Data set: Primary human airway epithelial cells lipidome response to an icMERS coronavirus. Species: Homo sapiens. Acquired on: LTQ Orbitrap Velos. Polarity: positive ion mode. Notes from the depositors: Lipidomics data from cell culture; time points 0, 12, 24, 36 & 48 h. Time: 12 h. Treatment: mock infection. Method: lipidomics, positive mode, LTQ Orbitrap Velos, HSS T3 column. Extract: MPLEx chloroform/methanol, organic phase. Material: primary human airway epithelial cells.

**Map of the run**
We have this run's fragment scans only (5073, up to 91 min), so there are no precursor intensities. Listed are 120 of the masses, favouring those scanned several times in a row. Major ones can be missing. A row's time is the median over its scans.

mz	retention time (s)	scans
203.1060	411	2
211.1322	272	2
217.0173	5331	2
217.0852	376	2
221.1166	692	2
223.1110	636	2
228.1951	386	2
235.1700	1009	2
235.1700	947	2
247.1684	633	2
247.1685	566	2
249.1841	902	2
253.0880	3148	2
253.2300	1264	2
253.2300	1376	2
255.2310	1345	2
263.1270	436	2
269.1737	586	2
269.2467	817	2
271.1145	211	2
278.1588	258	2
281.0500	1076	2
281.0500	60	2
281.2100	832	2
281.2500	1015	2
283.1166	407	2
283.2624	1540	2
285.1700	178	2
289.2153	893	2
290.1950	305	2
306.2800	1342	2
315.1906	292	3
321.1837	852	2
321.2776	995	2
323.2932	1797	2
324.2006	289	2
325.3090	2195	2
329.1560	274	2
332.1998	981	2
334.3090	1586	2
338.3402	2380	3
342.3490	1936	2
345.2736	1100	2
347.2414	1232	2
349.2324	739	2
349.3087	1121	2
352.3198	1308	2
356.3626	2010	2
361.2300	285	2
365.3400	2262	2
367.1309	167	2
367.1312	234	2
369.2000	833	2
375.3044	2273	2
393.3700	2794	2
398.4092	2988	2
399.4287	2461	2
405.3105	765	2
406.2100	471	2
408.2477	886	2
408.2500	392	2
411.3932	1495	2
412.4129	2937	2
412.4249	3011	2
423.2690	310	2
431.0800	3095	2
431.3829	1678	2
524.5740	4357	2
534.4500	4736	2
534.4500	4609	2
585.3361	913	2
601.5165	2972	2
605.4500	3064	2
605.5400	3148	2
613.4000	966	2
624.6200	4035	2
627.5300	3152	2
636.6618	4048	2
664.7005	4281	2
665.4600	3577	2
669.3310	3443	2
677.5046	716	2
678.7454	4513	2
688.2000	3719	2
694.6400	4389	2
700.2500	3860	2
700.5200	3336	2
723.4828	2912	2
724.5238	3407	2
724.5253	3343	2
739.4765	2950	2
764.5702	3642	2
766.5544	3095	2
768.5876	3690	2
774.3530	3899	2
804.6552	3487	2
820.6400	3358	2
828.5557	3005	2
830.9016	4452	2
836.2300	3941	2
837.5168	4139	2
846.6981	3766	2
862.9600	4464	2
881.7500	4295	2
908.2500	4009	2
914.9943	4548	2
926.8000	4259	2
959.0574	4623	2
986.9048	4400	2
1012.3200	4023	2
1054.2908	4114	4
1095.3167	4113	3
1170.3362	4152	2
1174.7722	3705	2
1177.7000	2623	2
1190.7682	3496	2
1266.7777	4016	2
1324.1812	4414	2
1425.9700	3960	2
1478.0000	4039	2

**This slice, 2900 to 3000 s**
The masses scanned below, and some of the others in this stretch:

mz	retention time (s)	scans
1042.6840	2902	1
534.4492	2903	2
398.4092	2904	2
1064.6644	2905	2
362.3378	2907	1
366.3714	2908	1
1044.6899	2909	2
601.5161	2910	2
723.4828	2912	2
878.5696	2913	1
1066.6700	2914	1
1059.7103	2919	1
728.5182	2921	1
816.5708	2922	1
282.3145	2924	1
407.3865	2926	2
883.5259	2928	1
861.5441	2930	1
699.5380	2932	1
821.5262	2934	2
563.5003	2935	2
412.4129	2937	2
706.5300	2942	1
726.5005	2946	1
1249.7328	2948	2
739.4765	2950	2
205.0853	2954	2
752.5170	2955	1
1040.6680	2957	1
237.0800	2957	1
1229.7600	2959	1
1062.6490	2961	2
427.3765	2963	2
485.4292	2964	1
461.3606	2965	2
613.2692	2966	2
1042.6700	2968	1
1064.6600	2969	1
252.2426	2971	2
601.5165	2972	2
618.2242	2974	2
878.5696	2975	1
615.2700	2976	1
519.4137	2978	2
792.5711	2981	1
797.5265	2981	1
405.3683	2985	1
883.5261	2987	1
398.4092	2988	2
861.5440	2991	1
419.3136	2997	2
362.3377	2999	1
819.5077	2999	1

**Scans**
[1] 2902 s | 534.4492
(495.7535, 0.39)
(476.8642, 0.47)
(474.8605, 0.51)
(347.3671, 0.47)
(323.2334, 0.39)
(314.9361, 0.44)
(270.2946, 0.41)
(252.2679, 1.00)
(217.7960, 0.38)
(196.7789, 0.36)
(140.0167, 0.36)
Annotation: Ion formula probably C33H60NO4+. Much of the strong signal is not assigned to this ion.

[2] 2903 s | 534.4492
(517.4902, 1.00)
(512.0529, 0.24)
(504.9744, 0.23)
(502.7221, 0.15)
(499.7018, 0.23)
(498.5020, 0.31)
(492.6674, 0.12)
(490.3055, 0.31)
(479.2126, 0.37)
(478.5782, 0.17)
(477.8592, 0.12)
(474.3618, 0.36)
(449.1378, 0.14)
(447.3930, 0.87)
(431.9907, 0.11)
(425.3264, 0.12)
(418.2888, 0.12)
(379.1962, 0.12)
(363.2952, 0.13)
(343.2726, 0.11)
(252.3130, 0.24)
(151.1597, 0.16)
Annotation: Ion formula probably C33H60NO4+. A better scan would help confirm this.

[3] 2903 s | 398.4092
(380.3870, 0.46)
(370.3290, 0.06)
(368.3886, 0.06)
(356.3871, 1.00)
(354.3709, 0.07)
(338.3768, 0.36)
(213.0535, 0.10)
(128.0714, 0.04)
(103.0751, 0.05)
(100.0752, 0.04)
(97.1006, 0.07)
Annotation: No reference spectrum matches. Formula: undetermined. Small ions: 103.0751 C5H11O2+, 97.1006 C7H13+.

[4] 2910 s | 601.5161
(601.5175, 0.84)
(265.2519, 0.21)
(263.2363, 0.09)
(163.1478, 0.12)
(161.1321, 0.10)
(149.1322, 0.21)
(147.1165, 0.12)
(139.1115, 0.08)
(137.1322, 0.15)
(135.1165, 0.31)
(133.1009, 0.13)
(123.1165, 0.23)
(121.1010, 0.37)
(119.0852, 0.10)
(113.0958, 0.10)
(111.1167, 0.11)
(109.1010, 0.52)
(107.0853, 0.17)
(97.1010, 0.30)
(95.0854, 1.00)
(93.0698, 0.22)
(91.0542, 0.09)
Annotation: Likely formula C39H70O5 ([M+H-H2O]+, ion C39H69O4+).

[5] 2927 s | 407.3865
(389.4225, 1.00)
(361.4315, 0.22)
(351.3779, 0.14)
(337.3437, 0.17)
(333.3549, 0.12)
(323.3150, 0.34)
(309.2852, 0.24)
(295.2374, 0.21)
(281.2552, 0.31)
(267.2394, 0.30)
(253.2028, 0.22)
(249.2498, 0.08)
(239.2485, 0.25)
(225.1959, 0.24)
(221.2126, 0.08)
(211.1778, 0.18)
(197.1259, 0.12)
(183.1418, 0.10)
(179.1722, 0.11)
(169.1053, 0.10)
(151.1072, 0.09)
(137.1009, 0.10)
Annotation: Composition C27H51O2+; not identified further. A better scan would help confirm this. Much of the strong signal is not assigned to this ion.

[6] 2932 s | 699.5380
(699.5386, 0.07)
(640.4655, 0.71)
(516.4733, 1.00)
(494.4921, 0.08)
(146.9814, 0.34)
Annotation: Likely formula C37H77N2O6P ([M+Na]+, ion C37H77N2NaO6P+).

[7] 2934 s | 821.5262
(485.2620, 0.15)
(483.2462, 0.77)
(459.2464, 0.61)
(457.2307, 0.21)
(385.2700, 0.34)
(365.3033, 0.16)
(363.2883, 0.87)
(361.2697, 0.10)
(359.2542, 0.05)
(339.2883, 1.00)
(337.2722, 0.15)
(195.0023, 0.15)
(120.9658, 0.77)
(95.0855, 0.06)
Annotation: Ion formula probably C44H79NaO10P+.

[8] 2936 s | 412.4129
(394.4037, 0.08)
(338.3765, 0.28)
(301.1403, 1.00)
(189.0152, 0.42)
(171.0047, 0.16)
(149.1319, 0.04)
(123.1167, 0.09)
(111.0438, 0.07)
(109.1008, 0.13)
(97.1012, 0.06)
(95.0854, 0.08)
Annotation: Composition C26H54NO2+; not identified further. A better scan would help confirm this. Much of the strong signal is not assigned to this ion.

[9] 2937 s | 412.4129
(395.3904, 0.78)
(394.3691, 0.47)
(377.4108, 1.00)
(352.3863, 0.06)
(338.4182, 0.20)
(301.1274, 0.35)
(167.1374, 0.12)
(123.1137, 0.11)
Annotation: Ion formula probably C26H54NO2+. Much of the strong signal is not assigned to this ion.

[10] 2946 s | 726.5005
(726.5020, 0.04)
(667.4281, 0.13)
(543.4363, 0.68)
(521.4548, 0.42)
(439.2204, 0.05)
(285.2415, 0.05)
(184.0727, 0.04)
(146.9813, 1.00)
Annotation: Likely formula C38H74NO8P ([M+Na]+, ion C38H74NNaO8P+). Class: Glycerophospholipids.

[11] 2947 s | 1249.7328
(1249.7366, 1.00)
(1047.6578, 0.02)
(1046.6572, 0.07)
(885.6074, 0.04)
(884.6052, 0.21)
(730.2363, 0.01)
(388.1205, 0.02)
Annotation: Tentatively CCCCCCCCCCCCCC=CC(O)C(COC1OC(CO)C(OC2OC(CO)C(OC3OC(CO)C(O)C(O)C3NC(C)=O)C(OC3OC(CO)C(O)C(O)C3O)C2O)C(O)C1O)NC(=O)CCCCCCCCCCCCCCC or a related isomer (C60H110N2O23, [M+Na]+). Class: Sphingolipids.

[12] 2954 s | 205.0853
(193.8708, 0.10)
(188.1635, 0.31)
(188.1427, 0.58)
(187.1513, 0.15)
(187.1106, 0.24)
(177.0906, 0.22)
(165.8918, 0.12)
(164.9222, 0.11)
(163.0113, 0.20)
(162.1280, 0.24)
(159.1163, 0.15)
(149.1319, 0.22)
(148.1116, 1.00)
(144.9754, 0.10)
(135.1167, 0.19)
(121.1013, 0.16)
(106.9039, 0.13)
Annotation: Ion formula probably C12H13O3+. The call may need more than this one scan.

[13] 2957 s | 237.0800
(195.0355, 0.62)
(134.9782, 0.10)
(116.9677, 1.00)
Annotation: Likely inorganic or metal-containing ion.

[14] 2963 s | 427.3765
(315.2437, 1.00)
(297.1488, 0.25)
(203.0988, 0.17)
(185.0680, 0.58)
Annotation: Ion formula probably C26H51O4+. A better scan would help confirm this. Much of the strong signal is not assigned to this ion.

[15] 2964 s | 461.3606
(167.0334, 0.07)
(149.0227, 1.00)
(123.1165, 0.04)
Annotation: Likely formula C29H48O4 ([M+H]+, ion C29H49O4+).
Candidates for C29H48O4 [M+H]+, with the chance of each:
  1-O-decyl 2-O-undecyl benzene-1,2-dicarboxylate, CCCCCCCCCCCOC(=O)c1ccccc1C(=O)OCCCCCCCCCC 25%
  CCCCCCCCCCCCCCOC(=O)c1ccccc1C(=O)OC(C(C)C)C(C)C 4%
  2-O-heptan-2-yl 1-O-tetradecyl benzene-1,2-dicarboxylate, CCCCCCCCCCCCCCOC(=O)c1ccccc1C(=O)OC(C)CCCCC 3%
  1-O-decyl 2-O-(9-methyldecyl) benzene-1,2-dicarboxylate, CCCCCCCCCCOC(=O)c1ccccc1C(=O)OCCCCCCCCC(C)C 3%
  none of these 65%

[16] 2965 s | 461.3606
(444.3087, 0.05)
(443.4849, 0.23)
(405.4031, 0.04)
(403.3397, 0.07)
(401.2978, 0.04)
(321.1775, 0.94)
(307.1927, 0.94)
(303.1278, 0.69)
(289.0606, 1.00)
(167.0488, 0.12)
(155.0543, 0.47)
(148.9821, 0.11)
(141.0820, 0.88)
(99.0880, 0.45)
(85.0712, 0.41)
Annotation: Composition C29H49O4+; not identified further. A better scan would help confirm this. Much of the strong signal is not assigned to this ion.

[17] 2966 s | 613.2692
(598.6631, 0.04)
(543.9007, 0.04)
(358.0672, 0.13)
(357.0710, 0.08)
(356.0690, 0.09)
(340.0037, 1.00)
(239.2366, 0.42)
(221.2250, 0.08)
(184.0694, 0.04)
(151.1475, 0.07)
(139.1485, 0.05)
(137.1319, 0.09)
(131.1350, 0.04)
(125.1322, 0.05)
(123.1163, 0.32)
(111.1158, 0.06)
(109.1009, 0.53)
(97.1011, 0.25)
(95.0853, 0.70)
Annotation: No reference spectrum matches. Formula: undetermined. Small ions: 137.1319 C10H17+, 123.1163 C9H15+, 109.1009 C8H13+, 97.1011 C7H13+, 95.0853 C7H11+.

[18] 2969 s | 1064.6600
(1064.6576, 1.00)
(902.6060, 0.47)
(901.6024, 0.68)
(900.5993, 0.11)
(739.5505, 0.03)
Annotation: Ion formula probably C52H97NNaO19+. The selected precursor is its M+2 isotope peak.

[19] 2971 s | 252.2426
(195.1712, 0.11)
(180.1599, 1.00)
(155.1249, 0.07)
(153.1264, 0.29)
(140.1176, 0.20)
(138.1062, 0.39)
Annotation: Composition C15H30N3+; not identified further. A better scan would help confirm this. Much of the strong signal is not assigned to this ion.

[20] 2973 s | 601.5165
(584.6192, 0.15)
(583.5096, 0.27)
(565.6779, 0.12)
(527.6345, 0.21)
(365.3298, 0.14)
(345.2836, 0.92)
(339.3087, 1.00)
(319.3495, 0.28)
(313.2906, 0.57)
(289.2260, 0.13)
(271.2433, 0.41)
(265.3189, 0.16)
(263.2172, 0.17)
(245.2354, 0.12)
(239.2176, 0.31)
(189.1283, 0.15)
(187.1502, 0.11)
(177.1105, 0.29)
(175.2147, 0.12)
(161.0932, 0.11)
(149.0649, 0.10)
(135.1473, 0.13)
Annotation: Ion formula probably C39H69O4+.

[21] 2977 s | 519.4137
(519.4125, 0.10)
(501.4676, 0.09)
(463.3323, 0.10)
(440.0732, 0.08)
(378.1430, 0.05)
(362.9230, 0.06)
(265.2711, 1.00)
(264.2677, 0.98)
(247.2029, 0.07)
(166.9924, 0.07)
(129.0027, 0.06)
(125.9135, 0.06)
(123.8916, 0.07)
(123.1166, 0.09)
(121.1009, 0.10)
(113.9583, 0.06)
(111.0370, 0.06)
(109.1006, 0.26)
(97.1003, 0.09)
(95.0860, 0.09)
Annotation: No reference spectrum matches. Formula: undetermined. Small ions: 123.1166 C9H15+, 121.1009 C9H13+, 109.1006 C8H13+, 97.1003 C7H13+, 95.0860 C7H11+.

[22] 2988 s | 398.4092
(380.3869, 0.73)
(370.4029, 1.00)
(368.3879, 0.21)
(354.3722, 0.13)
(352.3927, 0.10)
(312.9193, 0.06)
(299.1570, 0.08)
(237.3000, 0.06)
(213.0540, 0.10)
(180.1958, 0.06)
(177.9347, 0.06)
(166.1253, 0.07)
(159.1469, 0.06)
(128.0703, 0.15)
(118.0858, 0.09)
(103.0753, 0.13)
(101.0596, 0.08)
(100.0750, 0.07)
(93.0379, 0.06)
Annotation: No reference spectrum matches. Formula: undetermined. Small ions: 128.0703 C6H10NO2+, 118.0858 C5H12NO2+, 103.0753 C5H11O2+, 101.0596 C5H9O2+.

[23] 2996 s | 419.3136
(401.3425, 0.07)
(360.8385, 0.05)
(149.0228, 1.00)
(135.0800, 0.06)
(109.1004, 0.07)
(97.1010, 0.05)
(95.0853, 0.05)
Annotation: Likely formula C26H42O4 ([M+H]+, ion C26H43O4+). Class: Benzene and substituted derivatives.
Candidates for C26H42O4 [M+H]+, with the chance of each:
  Diisononyl phthalate, CC(C)CCCCCCOC(=O)c1ccccc1C(=O)OCCCCCCC(C)C 13%
  Octyl decyl phthalate, CCCCCCCCCCOC(=O)c1ccccc1C(=O)OCCCCCCCC 5%
  1-O-dodecyl 2-O-(4-methylpentyl) benzene-1,2-dicarboxylate, CCCCCCCCCCCCOC(=O)c1ccccc1C(=O)OCCCC(C)C 3%
  Dinonyl phthalate, CCCCCCCCCOC(=O)c1ccccc1C(=O)OCCCCCCCCC 3%
  none of these 76%

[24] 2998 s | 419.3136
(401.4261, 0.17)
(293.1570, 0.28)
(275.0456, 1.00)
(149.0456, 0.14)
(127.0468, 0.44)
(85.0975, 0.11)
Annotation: Composition C26H43O4+; not identified further. A better scan would help confirm this. Much of the strong signal is not assigned to this ion.

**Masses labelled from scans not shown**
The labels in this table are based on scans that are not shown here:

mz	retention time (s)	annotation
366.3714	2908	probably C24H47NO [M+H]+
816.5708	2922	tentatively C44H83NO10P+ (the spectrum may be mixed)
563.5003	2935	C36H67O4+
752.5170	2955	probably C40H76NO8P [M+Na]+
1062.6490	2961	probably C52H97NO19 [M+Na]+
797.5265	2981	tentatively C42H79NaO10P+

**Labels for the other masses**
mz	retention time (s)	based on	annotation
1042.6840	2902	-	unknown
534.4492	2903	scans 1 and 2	tentatively C33H60NO4+ (the spectrum may be mixed)
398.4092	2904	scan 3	unknown
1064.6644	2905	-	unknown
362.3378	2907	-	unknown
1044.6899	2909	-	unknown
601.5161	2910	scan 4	probably C39H70O5 [M+H-H2O]+
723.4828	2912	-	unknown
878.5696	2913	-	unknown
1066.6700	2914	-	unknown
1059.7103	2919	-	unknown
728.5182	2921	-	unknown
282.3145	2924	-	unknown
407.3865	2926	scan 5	probably C27H51O2+ (the spectrum may be mixed)
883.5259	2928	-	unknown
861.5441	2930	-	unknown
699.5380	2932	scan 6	probably C37H77N2O6P [M+Na]+
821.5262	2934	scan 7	tentatively C44H79NaO10P+
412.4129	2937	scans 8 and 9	probably C26H54NO2+ (the spectrum may be mixed)
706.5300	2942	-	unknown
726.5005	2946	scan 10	probably C38H74NO8P [M+Na]+
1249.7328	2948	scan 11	tentatively CCCCCCCCCCCCCC=CC(O)C(COC1OC(CO)C(OC2OC(CO)C(OC3OC(CO)C(O)C(O)C3NC(C)=O)C(OC3OC(CO)C(O)C(O)C3O)C2O)C(O)C1O)NC(=O)CCCCCCCCCCCCCCC or an isomer, C60H110N2O23 [M+Na]+
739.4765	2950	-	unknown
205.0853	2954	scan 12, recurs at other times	tentatively C12H13O3+ (perhaps background, or a peak's tail)
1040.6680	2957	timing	probably [M+H]+ of the molecule that gives 1062.6490 (C52H97NO19)
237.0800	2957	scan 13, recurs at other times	probably an inorganic or metal-containing ion (perhaps background, or a peak's tail)
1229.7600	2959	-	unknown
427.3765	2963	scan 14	tentatively C26H51O4+ (the spectrum may be mixed)
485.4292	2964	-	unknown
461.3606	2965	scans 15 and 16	probably C29H48O4 [M+H]+
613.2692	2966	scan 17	unknown
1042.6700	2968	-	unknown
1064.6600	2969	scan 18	perhaps an isotope peak of C52H97NNaO19+
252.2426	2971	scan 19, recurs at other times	probably C15H30N3+ (the spectrum may be mixed) (perhaps background, or a peak's tail)
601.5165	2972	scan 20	tentatively C39H69O4+
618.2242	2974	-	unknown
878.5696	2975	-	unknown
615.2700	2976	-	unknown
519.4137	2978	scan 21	unknown
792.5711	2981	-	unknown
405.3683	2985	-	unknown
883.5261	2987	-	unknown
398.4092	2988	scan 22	unknown
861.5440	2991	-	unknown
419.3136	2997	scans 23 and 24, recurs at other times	probably C26H42O4 [M+H]+ (perhaps background, or a peak's tail)
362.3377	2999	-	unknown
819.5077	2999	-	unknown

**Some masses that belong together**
- At 2961 s, 2 masses probably come from one molecule, C52H97NO19: 1062.6490 [M+Na]+ and 1040.6680 [M+H]+.